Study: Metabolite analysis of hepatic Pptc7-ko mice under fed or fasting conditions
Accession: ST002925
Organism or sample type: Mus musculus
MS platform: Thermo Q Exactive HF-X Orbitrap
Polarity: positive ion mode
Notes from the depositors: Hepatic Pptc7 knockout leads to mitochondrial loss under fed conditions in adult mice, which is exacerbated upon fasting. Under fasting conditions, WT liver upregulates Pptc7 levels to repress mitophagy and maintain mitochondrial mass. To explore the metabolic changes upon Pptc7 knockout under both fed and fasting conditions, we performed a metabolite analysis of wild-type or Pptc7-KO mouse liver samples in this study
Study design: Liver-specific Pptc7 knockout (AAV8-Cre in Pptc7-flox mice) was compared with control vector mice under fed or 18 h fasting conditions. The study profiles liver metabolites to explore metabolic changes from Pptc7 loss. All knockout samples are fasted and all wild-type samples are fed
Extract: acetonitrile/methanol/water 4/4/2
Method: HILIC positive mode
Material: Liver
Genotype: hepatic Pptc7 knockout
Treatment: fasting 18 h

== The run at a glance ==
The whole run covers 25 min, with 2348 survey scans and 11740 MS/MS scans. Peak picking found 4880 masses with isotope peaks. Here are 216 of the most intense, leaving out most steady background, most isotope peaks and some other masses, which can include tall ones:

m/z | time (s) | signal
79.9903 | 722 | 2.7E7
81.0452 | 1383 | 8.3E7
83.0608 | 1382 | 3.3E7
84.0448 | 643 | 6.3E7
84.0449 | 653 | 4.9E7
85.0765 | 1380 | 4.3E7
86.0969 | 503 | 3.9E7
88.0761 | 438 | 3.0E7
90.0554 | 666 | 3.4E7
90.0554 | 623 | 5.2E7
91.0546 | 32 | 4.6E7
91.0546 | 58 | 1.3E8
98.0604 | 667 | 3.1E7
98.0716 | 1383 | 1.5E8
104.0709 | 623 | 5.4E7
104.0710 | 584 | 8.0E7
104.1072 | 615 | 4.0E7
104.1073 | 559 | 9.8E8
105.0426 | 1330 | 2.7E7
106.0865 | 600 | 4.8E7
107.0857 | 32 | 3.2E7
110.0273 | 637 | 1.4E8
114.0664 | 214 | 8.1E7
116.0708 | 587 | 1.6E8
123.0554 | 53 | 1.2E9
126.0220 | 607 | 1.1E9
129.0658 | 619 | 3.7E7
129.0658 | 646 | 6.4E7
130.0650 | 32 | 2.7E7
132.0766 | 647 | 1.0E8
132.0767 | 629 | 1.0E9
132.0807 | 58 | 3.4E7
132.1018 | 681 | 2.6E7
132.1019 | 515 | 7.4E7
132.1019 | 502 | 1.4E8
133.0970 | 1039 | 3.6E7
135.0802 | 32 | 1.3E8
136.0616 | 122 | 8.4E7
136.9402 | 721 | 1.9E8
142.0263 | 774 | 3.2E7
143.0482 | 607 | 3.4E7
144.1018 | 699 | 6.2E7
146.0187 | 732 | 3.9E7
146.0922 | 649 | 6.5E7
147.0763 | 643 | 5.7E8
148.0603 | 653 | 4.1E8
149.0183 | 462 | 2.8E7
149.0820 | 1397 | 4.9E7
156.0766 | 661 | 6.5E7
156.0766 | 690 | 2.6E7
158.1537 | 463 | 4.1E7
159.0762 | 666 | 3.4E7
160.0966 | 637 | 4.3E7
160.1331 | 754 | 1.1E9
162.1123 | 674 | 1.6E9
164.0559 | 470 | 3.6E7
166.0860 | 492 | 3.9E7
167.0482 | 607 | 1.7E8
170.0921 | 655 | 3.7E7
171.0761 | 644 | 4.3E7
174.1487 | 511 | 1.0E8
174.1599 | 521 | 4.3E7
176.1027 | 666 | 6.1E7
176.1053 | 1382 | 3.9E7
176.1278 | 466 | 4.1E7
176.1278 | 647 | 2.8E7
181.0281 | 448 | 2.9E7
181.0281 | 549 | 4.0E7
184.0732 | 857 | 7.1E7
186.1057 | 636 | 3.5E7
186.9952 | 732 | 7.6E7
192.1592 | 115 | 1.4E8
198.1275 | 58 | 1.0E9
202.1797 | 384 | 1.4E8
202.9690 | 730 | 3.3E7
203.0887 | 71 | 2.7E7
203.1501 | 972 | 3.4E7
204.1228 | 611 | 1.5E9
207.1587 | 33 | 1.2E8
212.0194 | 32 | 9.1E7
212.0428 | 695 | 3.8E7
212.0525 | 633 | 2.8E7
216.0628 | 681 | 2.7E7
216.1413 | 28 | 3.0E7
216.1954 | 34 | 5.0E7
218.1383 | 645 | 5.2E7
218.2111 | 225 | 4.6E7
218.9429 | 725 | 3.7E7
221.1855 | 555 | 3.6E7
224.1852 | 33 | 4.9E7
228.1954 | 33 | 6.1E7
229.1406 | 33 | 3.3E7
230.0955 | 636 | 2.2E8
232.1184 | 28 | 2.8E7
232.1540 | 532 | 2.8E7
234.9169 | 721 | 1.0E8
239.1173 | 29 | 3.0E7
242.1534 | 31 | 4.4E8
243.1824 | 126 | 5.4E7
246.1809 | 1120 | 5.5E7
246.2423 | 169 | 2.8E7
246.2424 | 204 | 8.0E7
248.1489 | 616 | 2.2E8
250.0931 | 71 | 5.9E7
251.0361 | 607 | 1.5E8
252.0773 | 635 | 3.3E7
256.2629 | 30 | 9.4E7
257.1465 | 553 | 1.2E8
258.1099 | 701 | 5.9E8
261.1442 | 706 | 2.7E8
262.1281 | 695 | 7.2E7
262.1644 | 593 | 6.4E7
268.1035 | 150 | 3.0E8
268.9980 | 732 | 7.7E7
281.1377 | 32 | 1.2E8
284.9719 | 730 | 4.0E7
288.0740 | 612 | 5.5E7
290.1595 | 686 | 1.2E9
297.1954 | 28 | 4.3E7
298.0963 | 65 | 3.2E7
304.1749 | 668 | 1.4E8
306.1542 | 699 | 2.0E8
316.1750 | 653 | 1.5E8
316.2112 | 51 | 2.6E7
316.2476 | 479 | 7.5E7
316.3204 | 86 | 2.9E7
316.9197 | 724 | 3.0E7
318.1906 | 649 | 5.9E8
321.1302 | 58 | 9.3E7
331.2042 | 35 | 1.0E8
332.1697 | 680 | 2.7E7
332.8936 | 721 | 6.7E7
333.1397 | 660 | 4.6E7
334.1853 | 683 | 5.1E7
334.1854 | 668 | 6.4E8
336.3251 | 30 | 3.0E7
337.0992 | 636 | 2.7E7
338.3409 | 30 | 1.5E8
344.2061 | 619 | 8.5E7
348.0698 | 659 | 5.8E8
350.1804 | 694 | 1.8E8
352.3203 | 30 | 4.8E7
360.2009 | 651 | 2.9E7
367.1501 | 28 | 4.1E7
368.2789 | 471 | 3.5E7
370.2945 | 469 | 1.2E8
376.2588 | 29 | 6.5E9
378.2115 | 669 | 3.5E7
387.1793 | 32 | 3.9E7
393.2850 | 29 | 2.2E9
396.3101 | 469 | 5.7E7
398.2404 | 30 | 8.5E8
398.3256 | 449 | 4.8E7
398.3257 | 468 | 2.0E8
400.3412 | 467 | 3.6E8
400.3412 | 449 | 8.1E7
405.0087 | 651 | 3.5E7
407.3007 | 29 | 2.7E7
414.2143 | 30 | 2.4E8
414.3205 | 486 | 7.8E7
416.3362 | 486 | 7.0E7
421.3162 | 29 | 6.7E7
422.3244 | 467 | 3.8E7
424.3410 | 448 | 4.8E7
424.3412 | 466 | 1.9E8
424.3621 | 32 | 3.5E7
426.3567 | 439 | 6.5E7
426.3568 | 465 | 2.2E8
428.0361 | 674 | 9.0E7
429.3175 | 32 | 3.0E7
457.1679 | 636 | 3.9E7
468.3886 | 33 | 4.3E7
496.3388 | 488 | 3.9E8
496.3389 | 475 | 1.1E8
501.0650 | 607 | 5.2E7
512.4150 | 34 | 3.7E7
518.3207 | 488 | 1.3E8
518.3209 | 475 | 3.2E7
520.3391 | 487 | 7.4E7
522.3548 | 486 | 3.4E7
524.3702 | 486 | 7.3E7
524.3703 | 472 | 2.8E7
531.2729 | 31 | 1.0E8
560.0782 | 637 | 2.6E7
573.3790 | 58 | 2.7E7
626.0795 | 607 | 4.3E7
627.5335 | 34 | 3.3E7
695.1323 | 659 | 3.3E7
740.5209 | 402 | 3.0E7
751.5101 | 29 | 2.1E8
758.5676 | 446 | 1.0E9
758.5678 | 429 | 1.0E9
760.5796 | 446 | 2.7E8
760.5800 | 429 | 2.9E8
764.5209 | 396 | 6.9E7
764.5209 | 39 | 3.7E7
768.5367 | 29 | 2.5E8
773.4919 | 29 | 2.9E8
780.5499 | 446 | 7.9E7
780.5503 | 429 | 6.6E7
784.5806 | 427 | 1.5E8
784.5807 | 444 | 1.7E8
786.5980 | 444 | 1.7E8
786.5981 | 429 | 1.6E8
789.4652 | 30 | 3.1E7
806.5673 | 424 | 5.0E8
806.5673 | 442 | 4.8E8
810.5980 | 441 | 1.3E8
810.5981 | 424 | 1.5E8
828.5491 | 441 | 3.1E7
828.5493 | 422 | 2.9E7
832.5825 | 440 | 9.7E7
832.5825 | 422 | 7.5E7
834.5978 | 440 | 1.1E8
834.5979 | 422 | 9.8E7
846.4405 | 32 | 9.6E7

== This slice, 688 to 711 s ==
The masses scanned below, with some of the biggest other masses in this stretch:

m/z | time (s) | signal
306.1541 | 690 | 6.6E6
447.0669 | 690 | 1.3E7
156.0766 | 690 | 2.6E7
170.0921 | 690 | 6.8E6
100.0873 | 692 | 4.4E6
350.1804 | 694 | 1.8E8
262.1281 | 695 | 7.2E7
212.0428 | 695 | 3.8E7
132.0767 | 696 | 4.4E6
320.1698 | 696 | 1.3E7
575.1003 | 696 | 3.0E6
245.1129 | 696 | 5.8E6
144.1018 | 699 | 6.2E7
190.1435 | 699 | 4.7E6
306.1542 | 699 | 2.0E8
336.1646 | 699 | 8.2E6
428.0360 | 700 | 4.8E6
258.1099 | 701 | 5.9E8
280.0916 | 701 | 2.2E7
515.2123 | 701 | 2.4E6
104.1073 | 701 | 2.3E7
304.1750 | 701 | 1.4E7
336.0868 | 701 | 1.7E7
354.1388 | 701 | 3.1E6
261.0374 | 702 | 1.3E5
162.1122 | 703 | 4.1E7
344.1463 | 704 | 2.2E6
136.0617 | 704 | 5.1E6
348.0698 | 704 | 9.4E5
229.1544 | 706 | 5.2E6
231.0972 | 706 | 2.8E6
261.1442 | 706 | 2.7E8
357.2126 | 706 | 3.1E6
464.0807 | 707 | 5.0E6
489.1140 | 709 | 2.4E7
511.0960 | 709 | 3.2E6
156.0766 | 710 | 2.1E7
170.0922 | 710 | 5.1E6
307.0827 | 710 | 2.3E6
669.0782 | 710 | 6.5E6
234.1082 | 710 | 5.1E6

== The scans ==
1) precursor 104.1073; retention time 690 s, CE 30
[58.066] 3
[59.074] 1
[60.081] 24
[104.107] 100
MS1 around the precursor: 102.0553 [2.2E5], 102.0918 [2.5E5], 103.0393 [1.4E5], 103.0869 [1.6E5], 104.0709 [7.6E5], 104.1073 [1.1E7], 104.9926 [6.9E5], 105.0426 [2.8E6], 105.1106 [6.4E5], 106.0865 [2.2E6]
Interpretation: Best structure, with high confidence: Choline, C[N+](C)(C)CCO (C5H14NO, [M]+). (p = 0.93). Likely class: Organonitrogen compounds.
Possible structures for C5H14NO [M]+ (probability): Choline, C[N+](C)(C)CCO: 0.93; something else: 0.07
Fragment ions: 58.066: C3H8N+ dimethyliminium; 60.081: C3H10N+ protonated trimethylamine; 104.107: C5H14NO+ (precursor)

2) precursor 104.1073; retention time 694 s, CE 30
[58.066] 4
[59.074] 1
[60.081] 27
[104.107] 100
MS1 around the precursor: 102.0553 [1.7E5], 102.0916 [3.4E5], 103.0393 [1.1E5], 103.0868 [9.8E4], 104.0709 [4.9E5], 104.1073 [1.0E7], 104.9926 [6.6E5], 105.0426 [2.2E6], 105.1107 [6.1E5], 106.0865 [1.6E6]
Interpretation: Best structure, with high confidence: Choline, C[N+](C)(C)CCO (C5H14NO, [M]+). (p = 0.93). Likely class: Organonitrogen compounds.
Possible structures for C5H14NO [M]+ (probability): Choline, C[N+](C)(C)CCO: 0.93; something else: 0.07
Fragment ions: 58.066: C3H8N+ dimethyliminium; 60.081: C3H10N+ protonated trimethylamine; 104.107: C5H14NO+ (precursor)

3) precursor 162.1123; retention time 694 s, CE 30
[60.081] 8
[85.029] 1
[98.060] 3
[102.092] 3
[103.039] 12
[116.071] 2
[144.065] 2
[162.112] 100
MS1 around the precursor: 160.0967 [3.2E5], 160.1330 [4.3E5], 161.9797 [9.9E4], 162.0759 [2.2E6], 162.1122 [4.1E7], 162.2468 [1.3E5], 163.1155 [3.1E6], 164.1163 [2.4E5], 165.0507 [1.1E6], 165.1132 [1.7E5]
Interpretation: Composition C7H16NO3+; not identified further. (p = 1.00).
Fragment ions: 60.081: C3H10N+ (loss of C4H6O3); 85.029: C4H5O2+; 98.060: C5H8NO+; 102.092: C5H12NO+ (loss of C2H4O2); 103.039: C4H7O3+ (loss of C3H9N); 116.071: C5H10NO2+ (loss of C2H6O); 162.112: C7H16NO3+ (precursor)

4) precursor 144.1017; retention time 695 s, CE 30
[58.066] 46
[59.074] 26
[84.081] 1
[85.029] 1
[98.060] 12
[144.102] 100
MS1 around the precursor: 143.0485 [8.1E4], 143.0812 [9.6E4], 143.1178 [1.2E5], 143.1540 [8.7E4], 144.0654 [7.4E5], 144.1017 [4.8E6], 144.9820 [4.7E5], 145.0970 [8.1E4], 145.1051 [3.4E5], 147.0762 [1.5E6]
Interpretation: Composition C7H14NO2+; not identified further. (p = 1.00).
Fragment ions: 58.066: C3H8N+ (loss of C4H6O2); 98.060: C5H8NO+ (loss of C2H6O); 144.102: C7H14NO2+ (precursor)

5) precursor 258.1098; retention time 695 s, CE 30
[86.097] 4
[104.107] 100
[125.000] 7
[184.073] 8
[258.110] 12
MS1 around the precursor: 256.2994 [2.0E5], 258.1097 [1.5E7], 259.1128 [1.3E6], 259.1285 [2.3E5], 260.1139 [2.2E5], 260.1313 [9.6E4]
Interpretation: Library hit: Glycero-3-phosphocholine; C8H20NO6P; [M+H]+; C[N+](C)(C)CCOP(=O)([O-])OCC(O)CO. Compound class: Lipids and lipid-like molecules / Glycerophospholipids.
Fragment ions: 86.097: C5H12N+ (loss of C3H9O6P); 104.107: C5H14NO+ (loss of C3H7O5P); 125.000: C2H6O4P+ (loss of C6H15NO2); 184.073: C5H15NO4P+ (loss of C3H6O2); 258.110: C8H21NO6P+ (precursor)

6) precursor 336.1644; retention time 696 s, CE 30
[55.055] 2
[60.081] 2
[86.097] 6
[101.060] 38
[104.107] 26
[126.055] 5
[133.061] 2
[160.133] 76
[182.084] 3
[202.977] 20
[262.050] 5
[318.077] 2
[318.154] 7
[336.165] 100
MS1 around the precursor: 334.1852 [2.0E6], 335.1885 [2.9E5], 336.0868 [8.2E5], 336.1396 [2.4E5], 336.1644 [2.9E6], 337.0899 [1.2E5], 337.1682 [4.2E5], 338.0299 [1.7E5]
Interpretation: Ion C14H26NO8+; neutral C14H25NO8, RDBE 3; structure open.
Fragment ions: 86.097: C5H12N+; 101.060: C5H9O2+; 104.107: C5H14NO+; 126.055: C6H8NO2+; 160.133: C8H18NO2+ (loss of C6H8O6); 318.154: C14H24NO7+ (loss of H2O); 336.165: C14H26NO8+ (precursor)

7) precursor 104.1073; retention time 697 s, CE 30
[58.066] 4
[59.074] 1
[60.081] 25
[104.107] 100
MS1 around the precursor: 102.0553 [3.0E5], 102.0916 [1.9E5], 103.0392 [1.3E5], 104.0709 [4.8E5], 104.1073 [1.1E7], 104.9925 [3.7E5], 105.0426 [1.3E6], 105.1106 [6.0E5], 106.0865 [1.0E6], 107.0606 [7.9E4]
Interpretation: Best structure, with high confidence: Choline, C[N+](C)(C)CCO (C5H14NO, [M]+). (p = 0.93). Likely class: Organonitrogen compounds.
Possible structures for C5H14NO [M]+ (probability): Choline, C[N+](C)(C)CCO: 0.93; something else: 0.07
Fragment ions: 58.066: C3H8N+ dimethyliminium; 60.081: C3H10N+ protonated trimethylamine; 104.107: C5H14NO+ (precursor)

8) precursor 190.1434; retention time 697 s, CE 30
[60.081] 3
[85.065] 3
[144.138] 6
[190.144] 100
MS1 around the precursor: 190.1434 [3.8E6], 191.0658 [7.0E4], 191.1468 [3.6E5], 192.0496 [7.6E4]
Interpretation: Composition C9H20NO3+; not identified further. (p = 1.00).
Fragment ions: 60.081: C3H10N+ (loss of C6H10O3); 85.065: C5H9O+ (loss of C4H11NO2); 144.138: C8H18NO+ (loss of CH2O2); 190.144: C9H20NO3+ (precursor)

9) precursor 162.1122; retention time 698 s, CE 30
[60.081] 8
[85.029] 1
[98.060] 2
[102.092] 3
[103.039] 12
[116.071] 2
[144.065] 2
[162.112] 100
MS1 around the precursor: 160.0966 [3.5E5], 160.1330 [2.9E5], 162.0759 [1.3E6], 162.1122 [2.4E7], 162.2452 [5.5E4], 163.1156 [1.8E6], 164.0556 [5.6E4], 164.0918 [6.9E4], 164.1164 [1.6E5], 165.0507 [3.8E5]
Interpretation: Composition C7H16NO3+; not identified further. (p = 1.00).
Fragment ions: 60.081: C3H10N+ (loss of C4H6O3); 85.029: C4H5O2+; 98.060: C5H8NO+; 102.092: C5H12NO+ (loss of C2H4O2); 103.039: C4H7O3+ (loss of C3H9N); 116.071: C5H10NO2+ (loss of C2H6O); 162.112: C7H16NO3+ (precursor)

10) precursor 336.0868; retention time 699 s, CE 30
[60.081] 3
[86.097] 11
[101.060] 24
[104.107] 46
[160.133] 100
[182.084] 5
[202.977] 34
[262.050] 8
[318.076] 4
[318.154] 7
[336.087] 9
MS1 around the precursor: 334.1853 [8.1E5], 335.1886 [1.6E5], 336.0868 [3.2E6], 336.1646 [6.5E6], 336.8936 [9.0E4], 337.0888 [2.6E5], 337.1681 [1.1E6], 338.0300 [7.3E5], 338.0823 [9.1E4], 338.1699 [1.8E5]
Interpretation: Ranked ion formulas (unconfirmed): C11H20N3O5P2+, score 0.40; C14H19NNaO5S+, score 0.20; C9H23NO8PS+, score 0.09. Small ions: 104.107 C5H14NO+, 101.060 C5H9O2+, 86.097 C5H12N+. The spectrum may be mixed.

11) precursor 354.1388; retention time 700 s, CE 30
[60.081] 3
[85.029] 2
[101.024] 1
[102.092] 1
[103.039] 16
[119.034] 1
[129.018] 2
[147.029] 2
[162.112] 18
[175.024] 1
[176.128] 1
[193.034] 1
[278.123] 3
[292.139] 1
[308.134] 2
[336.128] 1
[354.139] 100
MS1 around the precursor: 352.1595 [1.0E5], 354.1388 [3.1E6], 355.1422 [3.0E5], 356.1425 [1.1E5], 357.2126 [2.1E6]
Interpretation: C13H24NO10+; most likely C13H23NO10 as [M+H]+. No structure assigned. (p = 0.95).
Possible structures for C13H23NO10 [M+H]+ (probability): C[N+](C)(C)CC(CC(=O)[O-])OC(=O)C(O)C(O)C(O)C(O)C(=O)O (in silico): 0.17; something else: 0.83
Fragment ions: 60.081: C3H10N+; 85.029: C4H5O2+; 101.024: C4H5O3+; 102.092: C5H12NO+; 103.039: C4H7O3+; 119.034: C4H7O4+; 129.018: C5H5O4+; 147.029: C5H7O5+; 162.112: C7H16NO3+ (loss of C6H8O7); 278.123: C11H20NO7+ (loss of C2H4O3); 308.134: C12H22NO8+ (loss of CH2O2); 336.128: C13H22NO9+ (loss of H2O); 354.139: C13H24NO10+ (precursor)

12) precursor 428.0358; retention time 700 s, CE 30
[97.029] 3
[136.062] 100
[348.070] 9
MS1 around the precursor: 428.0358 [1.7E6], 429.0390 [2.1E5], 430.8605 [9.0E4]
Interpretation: [M+H]+ of C10H15N5O10P2; best candidate, uncertain: Adenosine 5'-diphosphate, Nc1ncnc2c1ncn2C1OC(COP(=O)(O)OP(=O)(O)O)C(O)C1O. (p = 0.69). Likely class: Purine nucleotides.
Possible structures for C10H15N5O10P2 [M+H]+ (probability): Adenosine 5'-diphosphate, Nc1ncnc2c1ncn2C1OC(COP(=O)(O)OP(=O)(O)O)C(O)C1O: 0.69; Adenosine 3',5'-diphosphate, Nc1ncnc2c1ncn2C1OC(COP(=O)(O)O)C(OP(=O)(O)O)C1O: 0.05; something else: 0.26
Fragment ions: 136.062: C5H6N5+; 348.070: C10H15N5O7P+ (loss of HPO3)

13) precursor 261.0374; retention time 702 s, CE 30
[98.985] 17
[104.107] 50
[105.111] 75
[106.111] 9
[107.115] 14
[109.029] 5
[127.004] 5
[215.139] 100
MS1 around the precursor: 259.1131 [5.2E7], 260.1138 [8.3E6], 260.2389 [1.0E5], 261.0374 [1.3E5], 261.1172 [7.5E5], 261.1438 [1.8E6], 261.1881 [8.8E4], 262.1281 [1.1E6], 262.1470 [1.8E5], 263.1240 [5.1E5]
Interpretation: Small ions: 109.029 C6H5O2+. The spectrum may be mixed.

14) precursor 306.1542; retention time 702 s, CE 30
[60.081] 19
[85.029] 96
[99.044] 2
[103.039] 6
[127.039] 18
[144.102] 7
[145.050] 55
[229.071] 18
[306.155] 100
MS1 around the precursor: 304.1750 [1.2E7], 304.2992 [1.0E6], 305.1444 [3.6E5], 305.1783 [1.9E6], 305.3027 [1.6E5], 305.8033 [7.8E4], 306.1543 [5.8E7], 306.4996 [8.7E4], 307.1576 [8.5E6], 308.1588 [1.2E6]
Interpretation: Probably CAR 6:1;O3, C13H23NO7, as [M+H]+. (p = 0.85).
Fragment ions: 60.081: C3H10N+; 85.029: C4H5O2+; 103.039: C4H7O3+; 127.039: C6H7O3+ (loss of C7H17NO4); 144.102: C7H14NO2+ (loss of C6H10O5); 145.050: C6H9O4+ (loss of C7H15NO3); 229.071: C10H13O6+; 306.155: C13H24NO7+ (precursor)

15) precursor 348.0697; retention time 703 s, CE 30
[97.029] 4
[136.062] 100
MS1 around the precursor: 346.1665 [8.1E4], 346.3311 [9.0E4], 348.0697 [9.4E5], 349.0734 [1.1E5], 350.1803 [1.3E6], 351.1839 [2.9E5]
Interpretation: [M+H]+ of C10H14N5O7P; a weak lead is adenosine 5'-monophosphate, Nc1ncnc2c1ncn2C1OC(COP(=O)(O)O)C(O)C1O or something close to it. This scan alone may not settle the call. (p = 0.58).
Possible structures for C10H14N5O7P [M+H]+ (probability): adenosine 5'-monophosphate, Nc1ncnc2c1ncn2C1OC(COP(=O)(O)O)C(O)C1O: 0.40; 2'-Adenylic acid, Nc1ncnc2c1ncn2C1OC(CO)C(O)C1OP(=O)(O)O: 0.06; 3'-AMP, Nc1ncnc2c1ncn2C1OC(CO)C(OP(=O)(O)O)C1O: 0.05; Alpha-adenosine monophosphate, Nc1ncnc2ncn(C3OC(COP(=O)(O)O)C(O)C3O)c12: 0.03; something else: 0.46
Fragment ions: 136.062: C5H6N5+

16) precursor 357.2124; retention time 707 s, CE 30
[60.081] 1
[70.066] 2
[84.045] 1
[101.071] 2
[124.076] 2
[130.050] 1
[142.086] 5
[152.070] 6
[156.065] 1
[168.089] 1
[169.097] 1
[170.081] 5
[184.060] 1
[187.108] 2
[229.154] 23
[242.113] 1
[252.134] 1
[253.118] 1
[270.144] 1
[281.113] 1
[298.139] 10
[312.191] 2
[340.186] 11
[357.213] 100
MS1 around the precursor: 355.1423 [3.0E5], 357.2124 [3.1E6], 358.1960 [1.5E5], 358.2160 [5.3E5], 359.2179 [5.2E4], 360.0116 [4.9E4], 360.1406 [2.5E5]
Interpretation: Ion formula probably C16H29N4O5+. (p = 0.87). Likely class: Carboxylic acids and derivatives.
Fragment ions: 70.066: C4H8N+; 101.071: C4H9N2O+; 124.076: C7H10NO+; 142.086: C7H12NO2+; 152.070: C8H10NO2+; 169.097: C8H13N2O2+ (loss of C8H16N2O3); 170.081: C8H12NO3+ (loss of C8H17N3O2); 184.060: C8H10NO4+ (loss of C8H19N3O); 187.108: C8H15N2O3+ (loss of C8H14N2O2); 229.154: C11H21N2O3+ (loss of C5H8N2O2); 242.113: C10H16N3O4+ (loss of C6H13NO); 252.134: C12H18N3O3+ (loss of C4H11NO2); 298.139: C13H20N3O5+ (loss of C3H9N); 312.191: C15H26N3O4+ (loss of CH3NO); 340.186: C16H26N3O5+ (loss of NH3); 357.213: C16H29N4O5+ (precursor)

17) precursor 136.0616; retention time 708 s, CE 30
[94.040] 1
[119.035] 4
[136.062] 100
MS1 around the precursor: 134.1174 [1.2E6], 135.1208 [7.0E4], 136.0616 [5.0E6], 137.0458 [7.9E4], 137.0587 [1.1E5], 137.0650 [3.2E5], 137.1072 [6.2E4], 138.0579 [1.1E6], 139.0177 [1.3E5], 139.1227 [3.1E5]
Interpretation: Composition C5H6N5+; not identified further. May be an in-source fragment. (p = 1.00).
Fragment ions: 94.040: C4H4N3+ (loss of CH2N2); 119.035: C5H3N4+ (loss of NH3); 136.062: C5H6N5+ (precursor)

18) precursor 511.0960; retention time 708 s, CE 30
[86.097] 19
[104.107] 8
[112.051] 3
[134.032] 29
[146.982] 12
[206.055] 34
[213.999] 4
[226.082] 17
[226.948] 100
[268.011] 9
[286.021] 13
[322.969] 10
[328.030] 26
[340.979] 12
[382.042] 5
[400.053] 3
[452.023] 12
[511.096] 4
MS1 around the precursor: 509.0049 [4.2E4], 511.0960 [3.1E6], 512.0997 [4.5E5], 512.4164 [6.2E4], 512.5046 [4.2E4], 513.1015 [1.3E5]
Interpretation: Citicoline, C14H26N4O11P2, [M+Na]+, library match (level 2). SMILES C[N+](C)(C)CCOP(=O)([O-])OP(=O)(O)OCC1OC(n2ccc(N)nc2=O)C(O)C1O. (Pyrimidine nucleotides).
Fragment ions: 86.097: C5H12N+; 104.107: C5H14NO+ choline; 112.051: C4H6N3O+ (*n1ccc(N)nc1=O); 134.032: C4H5N3NaO+; 146.982: C2H5NaO4P+; 206.055: C5H14NNaO4P+; 226.082: C9H12N3O4+ (*CC1OC(n2ccc(N)nc2=O)C(O)C1O); 226.948: C2H6NaO7P2+; 268.011: C5H13NNaO6P2+; 286.021: C5H15NNaO7P2+; 340.979: C7H12NaO10P2+ (loss of C7H14N4O); 452.023: C11H17N3NaO11P2+ (loss of C3H9N); 511.096: C14H26N4NaO11P2+ (precursor)

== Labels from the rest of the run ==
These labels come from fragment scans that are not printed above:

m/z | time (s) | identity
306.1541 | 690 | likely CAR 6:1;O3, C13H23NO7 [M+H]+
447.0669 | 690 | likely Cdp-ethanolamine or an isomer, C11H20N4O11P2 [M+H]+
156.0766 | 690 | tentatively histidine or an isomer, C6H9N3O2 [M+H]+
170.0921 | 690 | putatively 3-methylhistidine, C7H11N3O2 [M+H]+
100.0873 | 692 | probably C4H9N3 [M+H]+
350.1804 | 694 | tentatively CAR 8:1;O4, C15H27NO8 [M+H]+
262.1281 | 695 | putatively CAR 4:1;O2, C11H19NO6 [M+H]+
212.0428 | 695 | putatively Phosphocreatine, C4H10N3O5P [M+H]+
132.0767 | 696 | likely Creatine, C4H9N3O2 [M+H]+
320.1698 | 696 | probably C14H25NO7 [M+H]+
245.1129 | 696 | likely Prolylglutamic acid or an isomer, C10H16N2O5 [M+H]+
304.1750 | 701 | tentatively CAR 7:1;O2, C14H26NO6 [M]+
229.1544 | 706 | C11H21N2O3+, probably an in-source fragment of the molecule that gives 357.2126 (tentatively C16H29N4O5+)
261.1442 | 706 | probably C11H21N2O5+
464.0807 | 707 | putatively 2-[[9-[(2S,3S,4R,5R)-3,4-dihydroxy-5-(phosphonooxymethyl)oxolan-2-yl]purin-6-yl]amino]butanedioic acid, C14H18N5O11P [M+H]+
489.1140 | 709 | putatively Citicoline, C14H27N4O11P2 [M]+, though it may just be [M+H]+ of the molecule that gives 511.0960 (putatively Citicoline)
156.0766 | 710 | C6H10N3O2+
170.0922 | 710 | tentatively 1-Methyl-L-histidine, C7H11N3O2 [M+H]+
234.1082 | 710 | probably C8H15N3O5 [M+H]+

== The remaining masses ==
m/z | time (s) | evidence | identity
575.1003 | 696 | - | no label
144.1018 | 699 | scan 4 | C7H14NO2+
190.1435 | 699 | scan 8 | C9H20NO3+
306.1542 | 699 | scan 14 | likely CAR 6:1;O3, C13H23NO7 [M+H]+
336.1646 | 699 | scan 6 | C14H26NO8+
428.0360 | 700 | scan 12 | tentatively Adenosine 5'-diphosphate, C10H15N5O10P2 [M+H]+
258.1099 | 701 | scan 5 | putatively Glycero-3-phosphocholine, C8H20NO6P [M+H]+
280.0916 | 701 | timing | probably [M+Na]+ of the molecule that gives 258.1099 (putatively Glycero-3-phosphocholine)
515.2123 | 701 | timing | probably [2M+H]+ of the molecule that gives 258.1099 (putatively Glycero-3-phosphocholine)
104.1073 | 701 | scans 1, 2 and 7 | Choline, C5H14NO [M]+
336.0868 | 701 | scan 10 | no label
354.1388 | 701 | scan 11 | probably C13H23NO10 [M+H]+
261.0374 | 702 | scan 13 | no label
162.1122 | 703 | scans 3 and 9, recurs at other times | C7H16NO3+ (perhaps background, or a peak's tail)
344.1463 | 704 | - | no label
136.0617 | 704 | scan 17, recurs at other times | C5H6N5+ (perhaps background, or a peak's tail)
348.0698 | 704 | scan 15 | tentatively adenosine 5'-monophosphate or an isomer, C10H14N5O7P [M+H]+
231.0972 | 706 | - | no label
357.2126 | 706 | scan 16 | tentatively C16H29N4O5+
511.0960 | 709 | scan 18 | putatively Citicoline, C14H26N4O11P2 [M+Na]+
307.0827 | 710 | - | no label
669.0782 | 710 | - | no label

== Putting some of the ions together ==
- At 701 s, 3 masses probably come from one molecule, putatively Glycero-3-phosphocholine (C8H20NO6P): 258.1099 [M+H]+, 280.0916 [M+Na]+ and 515.2123 [2M+H]+.